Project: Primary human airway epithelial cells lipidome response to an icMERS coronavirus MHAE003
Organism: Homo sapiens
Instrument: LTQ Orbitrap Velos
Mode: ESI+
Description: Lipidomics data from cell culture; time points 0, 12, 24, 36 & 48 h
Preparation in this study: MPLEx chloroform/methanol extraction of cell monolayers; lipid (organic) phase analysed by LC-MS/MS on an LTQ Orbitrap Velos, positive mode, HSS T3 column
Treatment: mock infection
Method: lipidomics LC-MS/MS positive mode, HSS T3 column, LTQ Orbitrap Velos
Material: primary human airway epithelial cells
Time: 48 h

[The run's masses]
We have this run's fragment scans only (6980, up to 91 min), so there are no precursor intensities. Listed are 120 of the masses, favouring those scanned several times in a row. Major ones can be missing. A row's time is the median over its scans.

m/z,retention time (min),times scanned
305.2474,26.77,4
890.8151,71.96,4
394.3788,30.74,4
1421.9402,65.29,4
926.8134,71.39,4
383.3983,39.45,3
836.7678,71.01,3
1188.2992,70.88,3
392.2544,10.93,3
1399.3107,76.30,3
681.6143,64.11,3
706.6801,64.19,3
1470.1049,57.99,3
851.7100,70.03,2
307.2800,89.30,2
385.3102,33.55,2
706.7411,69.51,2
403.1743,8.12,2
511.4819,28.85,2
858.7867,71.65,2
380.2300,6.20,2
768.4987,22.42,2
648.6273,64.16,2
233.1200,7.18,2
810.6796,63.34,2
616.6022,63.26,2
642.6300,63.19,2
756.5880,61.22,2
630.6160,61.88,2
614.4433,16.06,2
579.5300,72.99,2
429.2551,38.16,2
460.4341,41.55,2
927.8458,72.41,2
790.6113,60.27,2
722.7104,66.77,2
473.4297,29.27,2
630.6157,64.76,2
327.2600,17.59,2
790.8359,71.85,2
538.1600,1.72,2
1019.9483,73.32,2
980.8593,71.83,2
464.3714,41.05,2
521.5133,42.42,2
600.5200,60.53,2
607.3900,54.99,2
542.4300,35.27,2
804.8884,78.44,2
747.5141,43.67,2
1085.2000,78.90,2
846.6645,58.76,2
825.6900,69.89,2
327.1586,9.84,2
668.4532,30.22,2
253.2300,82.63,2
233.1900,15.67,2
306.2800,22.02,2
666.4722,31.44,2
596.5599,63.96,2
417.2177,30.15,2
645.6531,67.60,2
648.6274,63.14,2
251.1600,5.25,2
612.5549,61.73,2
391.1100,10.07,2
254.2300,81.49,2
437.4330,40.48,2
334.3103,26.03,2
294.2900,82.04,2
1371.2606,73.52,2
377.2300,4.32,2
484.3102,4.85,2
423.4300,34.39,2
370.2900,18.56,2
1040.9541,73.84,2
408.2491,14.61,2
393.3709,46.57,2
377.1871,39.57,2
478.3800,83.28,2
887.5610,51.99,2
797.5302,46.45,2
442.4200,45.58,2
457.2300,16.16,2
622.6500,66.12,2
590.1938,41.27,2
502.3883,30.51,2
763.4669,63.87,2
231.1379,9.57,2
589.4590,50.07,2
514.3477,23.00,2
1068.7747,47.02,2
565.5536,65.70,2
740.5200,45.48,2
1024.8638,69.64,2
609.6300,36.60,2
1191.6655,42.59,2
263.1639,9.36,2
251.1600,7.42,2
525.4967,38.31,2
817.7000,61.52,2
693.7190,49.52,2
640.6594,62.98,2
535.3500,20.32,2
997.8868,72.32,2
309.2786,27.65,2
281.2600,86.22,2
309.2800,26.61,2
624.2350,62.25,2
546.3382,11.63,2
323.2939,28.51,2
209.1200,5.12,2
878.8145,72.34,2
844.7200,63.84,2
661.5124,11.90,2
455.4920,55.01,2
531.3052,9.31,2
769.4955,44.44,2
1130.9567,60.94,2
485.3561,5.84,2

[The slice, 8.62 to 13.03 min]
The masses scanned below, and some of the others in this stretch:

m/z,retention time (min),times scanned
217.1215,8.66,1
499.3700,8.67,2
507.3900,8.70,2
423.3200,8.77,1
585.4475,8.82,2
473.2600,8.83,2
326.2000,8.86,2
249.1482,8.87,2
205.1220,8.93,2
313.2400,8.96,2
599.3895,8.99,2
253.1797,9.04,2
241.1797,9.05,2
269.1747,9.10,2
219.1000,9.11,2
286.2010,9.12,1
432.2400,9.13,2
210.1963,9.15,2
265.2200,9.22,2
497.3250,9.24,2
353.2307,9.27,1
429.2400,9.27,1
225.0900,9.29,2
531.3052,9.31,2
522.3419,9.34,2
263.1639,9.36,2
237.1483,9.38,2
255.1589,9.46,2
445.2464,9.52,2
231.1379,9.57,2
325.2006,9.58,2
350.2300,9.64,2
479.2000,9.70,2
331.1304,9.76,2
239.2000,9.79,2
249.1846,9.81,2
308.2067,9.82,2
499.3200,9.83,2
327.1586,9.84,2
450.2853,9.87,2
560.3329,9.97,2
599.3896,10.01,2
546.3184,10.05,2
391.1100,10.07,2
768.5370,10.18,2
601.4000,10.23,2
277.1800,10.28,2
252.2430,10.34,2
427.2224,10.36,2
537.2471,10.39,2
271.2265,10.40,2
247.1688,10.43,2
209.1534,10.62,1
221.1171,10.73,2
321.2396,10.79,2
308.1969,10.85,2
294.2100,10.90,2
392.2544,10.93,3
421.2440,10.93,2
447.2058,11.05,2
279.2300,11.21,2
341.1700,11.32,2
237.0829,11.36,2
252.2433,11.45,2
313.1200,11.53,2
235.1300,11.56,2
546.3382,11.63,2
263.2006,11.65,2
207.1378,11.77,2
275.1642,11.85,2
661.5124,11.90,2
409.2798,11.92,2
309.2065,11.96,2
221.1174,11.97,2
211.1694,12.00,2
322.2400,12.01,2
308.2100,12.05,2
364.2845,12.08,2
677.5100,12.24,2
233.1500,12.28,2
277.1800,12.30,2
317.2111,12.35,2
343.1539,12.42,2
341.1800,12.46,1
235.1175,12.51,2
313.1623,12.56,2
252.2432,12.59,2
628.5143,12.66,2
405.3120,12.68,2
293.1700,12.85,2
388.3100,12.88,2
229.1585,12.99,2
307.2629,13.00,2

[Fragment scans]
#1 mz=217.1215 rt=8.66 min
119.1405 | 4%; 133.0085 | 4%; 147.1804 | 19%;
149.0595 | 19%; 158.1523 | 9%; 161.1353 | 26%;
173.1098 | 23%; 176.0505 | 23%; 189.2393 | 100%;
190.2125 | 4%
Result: Ion formula probably C14H17O2+. This scan alone may not settle the call. Some main peaks are unassigned, so the spectrum may be mixed.

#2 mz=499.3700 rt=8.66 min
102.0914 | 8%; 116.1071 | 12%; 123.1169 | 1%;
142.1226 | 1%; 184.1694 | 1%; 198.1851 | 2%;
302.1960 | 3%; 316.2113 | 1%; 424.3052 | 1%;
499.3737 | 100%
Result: Likely formula C27H50N2O6 ([M+H]+, ion C27H51N2O6+).
Fragment ions:
- 499.3737 = precursor
- 424.3052 = C24H42NO5+ loss of C3H9NO
- 316.2113 = C16H30NO5+
- 302.1960 = C15H28NO5+
- 198.1851 = C12H24NO+
- 184.1694 = C11H22NO+
- 142.1226 = C8H16NO+
- 123.1169 = C9H15+
- 116.1071 = C6H14NO+
- 102.0914 = C5H12NO+

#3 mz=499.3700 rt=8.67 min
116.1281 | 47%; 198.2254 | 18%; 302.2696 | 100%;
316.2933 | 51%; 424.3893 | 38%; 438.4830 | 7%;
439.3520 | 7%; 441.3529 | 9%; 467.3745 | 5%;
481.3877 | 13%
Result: Composition C27H51N2O6+; not identified further. This scan alone may not settle the call.

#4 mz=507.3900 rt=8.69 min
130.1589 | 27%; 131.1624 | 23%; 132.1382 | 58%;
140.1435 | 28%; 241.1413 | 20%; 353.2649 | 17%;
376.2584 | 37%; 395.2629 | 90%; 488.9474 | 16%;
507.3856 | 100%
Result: Small ions: 140.1435 C9H18N+, 132.1382 C7H18NO+, 130.1589 C8H20N+.

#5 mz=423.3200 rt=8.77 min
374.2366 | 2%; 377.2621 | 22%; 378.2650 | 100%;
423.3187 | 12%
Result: Formula candidates: C24H43N2O4+ 0.16. Precursor loses C2H7N to 378.2650.

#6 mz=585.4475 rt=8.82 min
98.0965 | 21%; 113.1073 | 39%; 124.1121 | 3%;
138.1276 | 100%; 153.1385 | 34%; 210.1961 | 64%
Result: Small ions: 153.1385 C9H17N2+, 138.1276 C9H16N+, 113.1073 C6H13N2+, 98.0965 C6H12N+.

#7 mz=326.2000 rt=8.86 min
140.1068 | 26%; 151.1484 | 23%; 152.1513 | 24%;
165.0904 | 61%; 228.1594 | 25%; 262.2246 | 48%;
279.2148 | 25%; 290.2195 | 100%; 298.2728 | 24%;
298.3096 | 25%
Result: Small ions: 151.1484 C11H19+.

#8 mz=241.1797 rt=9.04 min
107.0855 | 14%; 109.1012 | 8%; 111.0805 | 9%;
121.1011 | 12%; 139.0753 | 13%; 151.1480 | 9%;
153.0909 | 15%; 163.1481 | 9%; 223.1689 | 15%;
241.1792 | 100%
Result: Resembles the [M+H-H2O]+ spectrum of 3-hydroxylauric acid (CCCCCCCCCC(O)CC(=O)O, m/z 199.1693); the precursor differs by +C2H2O. That gives C14H25O3+. The scaffold is a hypothesis.
Fragment ions:
- 241.1792 = precursor
- 223.1689 = C14H23O2+ loss of H2O
- 163.1481 = C12H19+ loss of C2H6O3
- 153.0909 = C9H13O2+ loss of C5H12O
- 139.0753 = C8H11O2+
- 121.1011 = C9H13+
- 111.0805 = C7H11O+
- 109.1012 = C8H13+
- 107.0855 = C8H11+

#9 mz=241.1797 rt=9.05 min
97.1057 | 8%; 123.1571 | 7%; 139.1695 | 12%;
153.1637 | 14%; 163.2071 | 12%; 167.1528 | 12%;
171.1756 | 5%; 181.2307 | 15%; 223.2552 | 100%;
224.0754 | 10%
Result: Composition C14H25O3+; not identified further. This scan alone may not settle the call. Some main peaks are unassigned, so the spectrum may be mixed.

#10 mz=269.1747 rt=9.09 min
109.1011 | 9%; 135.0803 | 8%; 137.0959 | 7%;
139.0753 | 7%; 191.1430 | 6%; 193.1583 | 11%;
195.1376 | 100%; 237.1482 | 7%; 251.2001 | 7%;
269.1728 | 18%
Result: Likely formula C15H24O4 ([M+H]+, ion C15H25O4+).
Fragment ions:
- 269.1728 = precursor
- 237.1482 = C14H21O3+ loss of CH4O
- 195.1376 = C12H19O2+ loss of C3H6O2
- 193.1583 = C13H21O+ loss of C2H4O3
- 191.1430 = C13H19O+ loss of C2H6O3
- 139.0753 = C8H11O2+
- 137.0959 = C9H13O+
- 135.0803 = C9H11O+
- 109.1011 = C8H13+

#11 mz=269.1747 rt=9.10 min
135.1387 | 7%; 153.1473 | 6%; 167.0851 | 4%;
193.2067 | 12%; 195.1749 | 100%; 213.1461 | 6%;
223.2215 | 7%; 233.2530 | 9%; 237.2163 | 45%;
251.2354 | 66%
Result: Composition C15H25O4+; not identified further. This scan alone may not settle the call. Some main peaks are unassigned, so the spectrum may be mixed.

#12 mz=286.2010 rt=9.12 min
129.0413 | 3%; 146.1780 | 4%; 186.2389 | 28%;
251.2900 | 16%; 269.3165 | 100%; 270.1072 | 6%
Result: Composition C15H28NO4+; not identified further. This scan alone may not settle the call. Some main peaks are unassigned, so the spectrum may be mixed.

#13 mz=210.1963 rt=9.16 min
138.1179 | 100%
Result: Composition C12H24N3+; not identified further. This scan alone may not settle the call. Some main peaks are unassigned, so the spectrum may be mixed.

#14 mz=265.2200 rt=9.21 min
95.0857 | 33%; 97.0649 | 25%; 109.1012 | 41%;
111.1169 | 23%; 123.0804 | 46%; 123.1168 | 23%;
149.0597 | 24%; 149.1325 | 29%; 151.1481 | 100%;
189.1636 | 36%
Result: Unassigned.

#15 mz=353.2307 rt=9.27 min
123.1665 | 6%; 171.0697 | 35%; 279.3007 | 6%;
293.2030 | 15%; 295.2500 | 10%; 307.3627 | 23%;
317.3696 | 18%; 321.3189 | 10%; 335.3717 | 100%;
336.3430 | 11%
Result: Ion formula probably C20H33O5+. This scan alone may not settle the call. Some main peaks are unassigned, so the spectrum may be mixed.

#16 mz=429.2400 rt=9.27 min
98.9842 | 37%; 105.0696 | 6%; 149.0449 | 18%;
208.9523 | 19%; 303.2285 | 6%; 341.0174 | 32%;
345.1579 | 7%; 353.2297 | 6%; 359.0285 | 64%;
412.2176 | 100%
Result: Reads as siloxane background ion.

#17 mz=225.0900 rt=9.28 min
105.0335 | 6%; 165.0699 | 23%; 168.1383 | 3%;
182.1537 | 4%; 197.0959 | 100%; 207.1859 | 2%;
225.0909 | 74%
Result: [M+H-H2O]+ of C15H14O3; best candidate, uncertain: methyl 2-hydroxy-2,2-diphenylacetate, COC(=O)C(O)(c1ccccc1)c1ccccc1.
Fragment ions:
- 225.0909 = precursor
- 197.0959 = C14H13O+ loss of CO
- 165.0699 = C13H9+ loss of C2H4O2
- 105.0335 = C7H5O+
Ranked candidates for C15H14O3 [M+H-H2O]+:
- methyl 2-hydroxy-2,2-diphenylacetate, COC(=O)C(O)(c1ccccc1)c1ccccc1: 0.68
- other: 0.32

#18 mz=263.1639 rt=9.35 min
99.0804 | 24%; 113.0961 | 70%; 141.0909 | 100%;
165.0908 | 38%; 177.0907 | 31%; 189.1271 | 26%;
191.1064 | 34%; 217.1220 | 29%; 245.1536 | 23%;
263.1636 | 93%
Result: Composition C16H23O3+; not identified further.
Fragment ions:
- 263.1636 = precursor
- 245.1536 = C16H21O2+ loss of H2O
- 217.1220 = C14H17O2+ loss of C2H6O
- 191.1064 = C12H15O2+ loss of C4H8O
- 189.1271 = C13H17O+ loss of C3H6O2
- 177.0907 = C11H13O2+ loss of C5H10O
- 165.0908 = C10H13O2+ loss of C6H10O
- 141.0909 = C8H13O2+
- 113.0961 = C7H13O+
- 99.0804 = C6H11O+

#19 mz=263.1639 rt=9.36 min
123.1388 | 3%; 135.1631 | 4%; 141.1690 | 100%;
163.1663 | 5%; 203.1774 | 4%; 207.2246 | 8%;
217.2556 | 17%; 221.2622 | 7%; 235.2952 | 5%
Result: Composition C16H23O3+; not identified further. This scan alone may not settle the call. Some main peaks are unassigned, so the spectrum may be mixed.

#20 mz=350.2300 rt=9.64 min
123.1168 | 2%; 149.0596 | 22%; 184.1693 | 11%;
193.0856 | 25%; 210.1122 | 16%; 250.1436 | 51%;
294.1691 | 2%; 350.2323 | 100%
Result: Likely formula C20H31NO4 ([M+H]+, ion C20H32NO4+).
Fragment ions:
- 350.2323 = precursor
- 250.1436 = C14H20NO3+
- 210.1122 = C11H16NO3+
- 193.0856 = C11H13O3+
- 184.1693 = C11H22NO+
- 149.0596 = C9H9O2+
Ranked candidates for C20H31NO4 [M+H]+:
- CC(=O)c1ccc(OCC(O)CN2C(C)(C)CC(O)CC2(C)C)cc1: 0.15
- CC(=O)c1ccccc1OCC(O)CN1C(C)(C)CC(O)CC1(C)C: 0.05
- other: 0.80

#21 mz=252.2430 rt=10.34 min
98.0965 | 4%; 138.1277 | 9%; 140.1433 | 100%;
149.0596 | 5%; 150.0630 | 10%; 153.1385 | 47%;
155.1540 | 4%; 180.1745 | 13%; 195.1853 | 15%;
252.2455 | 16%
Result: Likely formula C15H29N3 ([M+H]+, ion C15H30N3+).
Fragment ions:
- 252.2455 = precursor
- 195.1853 = C12H23N2+ loss of C3H7N
- 180.1745 = C12H22N+ loss of C3H8N2
- 155.1540 = C9H19N2+ loss of C6H11N
- 153.1385 = C9H17N2+ loss of C6H13N
- 140.1433 = C9H18N+
- 138.1277 = C9H16N+
- 98.0965 = C6H12N+

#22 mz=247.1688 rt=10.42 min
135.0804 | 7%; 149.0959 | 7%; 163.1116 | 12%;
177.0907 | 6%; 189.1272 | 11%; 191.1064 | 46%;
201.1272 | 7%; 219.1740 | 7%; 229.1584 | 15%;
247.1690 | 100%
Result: Likely formula C16H22O2 ([M+H]+, ion C16H23O2+).
Fragment ions:
- 247.1690 = precursor
- 229.1584 = C16H21O+ loss of H2O
- 219.1740 = C15H23O+ loss of CO
- 201.1272 = C14H17O+ loss of C2H6O
- 191.1064 = C12H15O2+ loss of C4H8
- 189.1272 = C13H17O+ loss of C3H6O
- 177.0907 = C11H13O2+ loss of C5H10
- 163.1116 = C11H15O+ loss of C5H8O
- 149.0959 = C10H13O+ loss of C6H10O
- 135.0804 = C9H11O+

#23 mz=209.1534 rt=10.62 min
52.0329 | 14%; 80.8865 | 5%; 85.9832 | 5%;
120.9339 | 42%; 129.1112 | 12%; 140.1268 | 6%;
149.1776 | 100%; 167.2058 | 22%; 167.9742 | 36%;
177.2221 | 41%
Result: Ion formula probably C13H21O2+. This scan alone may not settle the call. Some main peaks are unassigned, so the spectrum may be mixed.

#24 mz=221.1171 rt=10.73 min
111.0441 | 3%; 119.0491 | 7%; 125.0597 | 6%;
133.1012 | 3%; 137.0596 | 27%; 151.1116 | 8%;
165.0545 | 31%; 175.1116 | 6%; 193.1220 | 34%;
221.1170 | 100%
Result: Composition C13H17O3+; not identified further.
Fragment ions:
- 221.1170 = precursor
- 193.1220 = C12H17O2+ loss of CO
- 175.1116 = C12H15O+ loss of CH2O2
- 165.0545 = C9H9O3+ loss of C4H8
- 151.1116 = C10H15O+ loss of C3H2O2
- 137.0596 = C8H9O2+ loss of C5H8O
- 133.1012 = C10H13+ loss of C3H4O3
- 125.0597 = C7H9O2+ loss of C6H8O
- 119.0491 = C8H7O+
- 111.0441 = C6H7O2+

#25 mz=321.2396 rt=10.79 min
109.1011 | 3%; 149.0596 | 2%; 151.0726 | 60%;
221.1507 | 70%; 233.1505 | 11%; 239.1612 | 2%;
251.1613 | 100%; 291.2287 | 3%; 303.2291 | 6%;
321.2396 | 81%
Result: Ion formula probably C18H34NaO3+. This spectrum alone may not be enough to confirm it.
Fragment ions:
- 321.2396 = precursor
- 303.2291 = C18H32NaO2+ loss of H2O
- 251.1613 = C13H24NaO3+ loss of C5H10
- 233.1505 = C13H22NaO2+ loss of C5H12O
- 221.1507 = C12H22NaO2+
- 151.0726 = C7H12NaO2+

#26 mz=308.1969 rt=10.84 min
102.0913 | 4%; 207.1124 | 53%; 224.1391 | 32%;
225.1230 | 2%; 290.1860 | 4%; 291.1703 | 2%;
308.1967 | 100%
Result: Ion formula probably C16H26N3O3+.
Fragment ions:
- 308.1967 = precursor
- 291.1703 = C16H23N2O3+ loss of NH3
- 290.1860 = C16H24N3O2+ loss of H2O
- 224.1391 = C11H18N3O2+ loss of C5H8O
- 207.1124 = C11H15N2O2+
- 102.0913 = C5H12NO+

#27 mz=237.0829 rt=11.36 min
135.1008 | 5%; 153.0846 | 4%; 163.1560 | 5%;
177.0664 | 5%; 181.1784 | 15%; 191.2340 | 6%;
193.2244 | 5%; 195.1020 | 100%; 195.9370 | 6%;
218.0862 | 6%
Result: Reads as inorganic or metal-containing ion. This scan alone may not settle the call.

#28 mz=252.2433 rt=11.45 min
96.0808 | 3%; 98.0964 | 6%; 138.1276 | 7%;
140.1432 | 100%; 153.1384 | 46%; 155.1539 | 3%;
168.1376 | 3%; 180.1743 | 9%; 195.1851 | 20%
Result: Likely formula C15H29N3 ([M+H]+, ion C15H30N3+).
Fragment ions:
- 195.1851 = C12H23N2+ loss of C3H7N
- 180.1743 = C12H22N+ loss of C3H8N2
- 153.1384 = C9H17N2+ loss of C6H13N
- 140.1432 = C9H18N+
- 138.1276 = C9H16N+
- 98.0964 = C6H12N+

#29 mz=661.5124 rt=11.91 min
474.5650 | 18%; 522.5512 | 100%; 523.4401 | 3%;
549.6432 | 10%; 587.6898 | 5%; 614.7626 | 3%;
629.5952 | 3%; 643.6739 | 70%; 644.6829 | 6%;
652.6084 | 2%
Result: Reads as inorganic or metal-containing ion. This scan alone may not settle the call.

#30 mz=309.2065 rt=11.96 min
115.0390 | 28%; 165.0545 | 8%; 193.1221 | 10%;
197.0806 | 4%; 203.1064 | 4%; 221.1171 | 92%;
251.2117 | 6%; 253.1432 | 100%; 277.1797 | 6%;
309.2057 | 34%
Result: Likely formula C18H28O4 ([M+H]+, ion C18H29O4+).
Fragment ions:
- 309.2057 = precursor
- 277.1797 = C17H25O3+ loss of CH4O
- 253.1432 = C14H21O4+ loss of C4H8
- 221.1171 = C13H17O3+ loss of C5H12O
- 197.0806 = C10H13O4+
- 193.1221 = C12H17O2+
- 165.0545 = C9H9O3+
- 115.0390 = C5H7O3+

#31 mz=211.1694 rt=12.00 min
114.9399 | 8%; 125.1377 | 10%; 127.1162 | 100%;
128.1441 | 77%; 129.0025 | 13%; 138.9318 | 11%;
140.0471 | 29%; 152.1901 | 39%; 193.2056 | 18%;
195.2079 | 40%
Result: Ion formula probably C13H23O2+. This scan alone may not settle the call. Some main peaks are unassigned, so the spectrum may be mixed.

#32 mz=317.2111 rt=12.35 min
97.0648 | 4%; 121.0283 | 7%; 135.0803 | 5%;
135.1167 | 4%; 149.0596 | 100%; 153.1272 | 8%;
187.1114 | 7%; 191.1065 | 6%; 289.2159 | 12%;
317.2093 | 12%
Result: Composition C20H29O3+; not identified further.
Fragment ions:
- 317.2093 = precursor
- 289.2159 = C19H29O2+ loss of CO
- 191.1065 = C12H15O2+
- 187.1114 = C13H15O+
- 153.1272 = C10H17O+
- 149.0596 = C9H9O2+
- 135.0803 = C9H11O+
- 121.0283 = C7H5O2+

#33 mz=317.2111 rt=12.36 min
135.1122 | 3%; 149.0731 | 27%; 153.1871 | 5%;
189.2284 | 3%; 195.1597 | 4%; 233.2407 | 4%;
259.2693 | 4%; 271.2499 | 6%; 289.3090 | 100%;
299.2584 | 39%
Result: Composition C20H29O3+; not identified further. This scan alone may not settle the call. Some main peaks are unassigned, so the spectrum may be mixed.

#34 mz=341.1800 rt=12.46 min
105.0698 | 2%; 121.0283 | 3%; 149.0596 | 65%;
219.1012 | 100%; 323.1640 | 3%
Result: Formula candidates: C15H25N4O5+ 0.10.

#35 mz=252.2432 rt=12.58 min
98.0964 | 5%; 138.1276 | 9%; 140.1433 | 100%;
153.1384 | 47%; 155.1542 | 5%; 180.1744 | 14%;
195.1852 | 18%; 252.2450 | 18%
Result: Likely formula C15H29N3 ([M+H]+, ion C15H30N3+).
Fragment ions:
- 252.2450 = precursor
- 195.1852 = C12H23N2+ loss of C3H7N
- 180.1744 = C12H22N+ loss of C3H8N2
- 155.1542 = C9H19N2+ loss of C6H11N
- 153.1384 = C9H17N2+ loss of C6H13N
- 140.1433 = C9H18N+
- 138.1276 = C9H16N+
- 98.0964 = C6H12N+

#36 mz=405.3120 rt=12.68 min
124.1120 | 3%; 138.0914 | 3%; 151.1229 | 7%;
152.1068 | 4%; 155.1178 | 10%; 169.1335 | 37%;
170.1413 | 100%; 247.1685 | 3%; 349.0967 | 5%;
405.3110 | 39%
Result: Formula candidates: C24H41N2O3+ 0.13. Small ions: 151.1229 C9H15N2+.

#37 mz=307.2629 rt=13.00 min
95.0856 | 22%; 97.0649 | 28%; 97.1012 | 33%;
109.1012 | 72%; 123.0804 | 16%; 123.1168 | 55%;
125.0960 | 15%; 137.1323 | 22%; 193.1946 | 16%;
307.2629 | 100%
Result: Likely formula C20H34O2 ([M+H]+, ion C20H35O2+).
Fragment ions:
- 307.2629 = precursor
- 193.1946 = C14H25+
- 137.1323 = C10H17+
- 125.0960 = C8H13O+
- 123.1168 = C9H15+
- 123.0804 = C8H11O+
- 109.1012 = C8H13+
- 97.1012 = C7H13+
- 97.0649 = C6H9O+
- 95.0856 = C7H11+

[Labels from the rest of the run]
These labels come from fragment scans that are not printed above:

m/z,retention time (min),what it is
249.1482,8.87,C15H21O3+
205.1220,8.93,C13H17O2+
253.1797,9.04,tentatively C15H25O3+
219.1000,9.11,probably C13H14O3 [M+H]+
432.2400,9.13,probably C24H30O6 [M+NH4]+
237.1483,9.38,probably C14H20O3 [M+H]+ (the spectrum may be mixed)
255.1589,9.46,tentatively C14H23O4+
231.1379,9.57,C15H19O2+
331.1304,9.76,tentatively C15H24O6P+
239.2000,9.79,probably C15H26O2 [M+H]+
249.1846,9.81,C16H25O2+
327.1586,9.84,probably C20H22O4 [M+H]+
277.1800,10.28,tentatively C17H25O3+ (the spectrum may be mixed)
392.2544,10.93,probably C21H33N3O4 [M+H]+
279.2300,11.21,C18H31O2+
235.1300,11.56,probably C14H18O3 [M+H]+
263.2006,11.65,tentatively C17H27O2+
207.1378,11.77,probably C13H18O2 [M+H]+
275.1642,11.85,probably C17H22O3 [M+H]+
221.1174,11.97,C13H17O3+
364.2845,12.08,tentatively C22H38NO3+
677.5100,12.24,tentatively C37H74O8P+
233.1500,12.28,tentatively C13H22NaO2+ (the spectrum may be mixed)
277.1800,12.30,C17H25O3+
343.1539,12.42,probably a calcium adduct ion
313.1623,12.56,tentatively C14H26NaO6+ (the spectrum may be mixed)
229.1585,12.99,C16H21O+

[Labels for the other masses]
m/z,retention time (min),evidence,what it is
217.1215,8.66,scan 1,tentatively C14H17O2+ (the spectrum may be mixed)
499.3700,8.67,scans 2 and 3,probably C27H50N2O6 [M+H]+
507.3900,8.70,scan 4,unlabelled
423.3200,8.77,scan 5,unlabelled
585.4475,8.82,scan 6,unlabelled
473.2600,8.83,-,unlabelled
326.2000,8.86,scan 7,unlabelled
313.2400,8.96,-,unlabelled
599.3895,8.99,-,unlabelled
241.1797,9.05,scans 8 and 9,C14H25O3+
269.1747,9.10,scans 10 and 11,probably C15H24O4 [M+H]+
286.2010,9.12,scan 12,probably C15H28NO4+ (the spectrum may be mixed)
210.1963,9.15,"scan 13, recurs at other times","probably C12H24N3+ (the spectrum may be mixed) (perhaps background, or a peak's tail)"
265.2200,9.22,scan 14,unlabelled
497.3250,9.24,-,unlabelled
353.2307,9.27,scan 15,tentatively C20H33O5+ (the spectrum may be mixed)
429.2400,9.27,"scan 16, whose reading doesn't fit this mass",unlabelled
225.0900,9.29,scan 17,"tentatively methyl 2-hydroxy-2,2-diphenylacetate, C15H14O3 [M+H-H2O]+"
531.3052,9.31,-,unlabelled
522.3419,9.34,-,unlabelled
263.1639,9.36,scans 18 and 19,C16H23O3+
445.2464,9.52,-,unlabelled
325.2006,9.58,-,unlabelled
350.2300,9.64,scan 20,probably C20H31NO4 [M+H]+
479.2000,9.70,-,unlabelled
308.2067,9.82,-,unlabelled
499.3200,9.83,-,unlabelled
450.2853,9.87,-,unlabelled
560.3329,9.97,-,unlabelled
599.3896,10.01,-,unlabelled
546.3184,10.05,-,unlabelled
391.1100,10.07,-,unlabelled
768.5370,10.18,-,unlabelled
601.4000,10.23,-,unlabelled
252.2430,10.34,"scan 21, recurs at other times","probably C15H29N3 [M+H]+ (perhaps background, or a peak's tail)"
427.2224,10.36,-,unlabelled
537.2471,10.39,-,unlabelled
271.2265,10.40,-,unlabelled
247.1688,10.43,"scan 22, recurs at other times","probably C16H22O2 [M+H]+ (perhaps background, or a peak's tail)"
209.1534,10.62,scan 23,tentatively C13H21O2+ (the spectrum may be mixed)
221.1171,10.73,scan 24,C13H17O3+
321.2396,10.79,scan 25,tentatively C18H34NaO3+
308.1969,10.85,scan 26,tentatively C16H26N3O3+
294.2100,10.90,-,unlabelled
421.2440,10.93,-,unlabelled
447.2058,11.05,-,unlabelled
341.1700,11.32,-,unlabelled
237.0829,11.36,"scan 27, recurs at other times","probably an inorganic or metal-containing ion (perhaps background, or a peak's tail)"
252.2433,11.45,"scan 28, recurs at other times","probably C15H29N3 [M+H]+ (perhaps background, or a peak's tail)"
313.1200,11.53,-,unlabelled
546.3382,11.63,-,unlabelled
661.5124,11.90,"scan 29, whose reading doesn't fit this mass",unlabelled
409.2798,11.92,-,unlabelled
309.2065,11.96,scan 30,probably C18H28O4 [M+H]+
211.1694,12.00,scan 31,tentatively C13H23O2+ (the spectrum may be mixed)
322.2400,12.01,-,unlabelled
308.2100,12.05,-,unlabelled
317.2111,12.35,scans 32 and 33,C20H29O3+
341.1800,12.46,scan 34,unlabelled
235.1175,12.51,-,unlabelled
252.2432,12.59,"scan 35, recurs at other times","probably C15H29N3 [M+H]+ (perhaps background, or a peak's tail)"
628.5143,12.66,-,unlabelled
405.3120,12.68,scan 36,unlabelled
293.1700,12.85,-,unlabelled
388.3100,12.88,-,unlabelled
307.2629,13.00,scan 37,probably C20H34O2 [M+H]+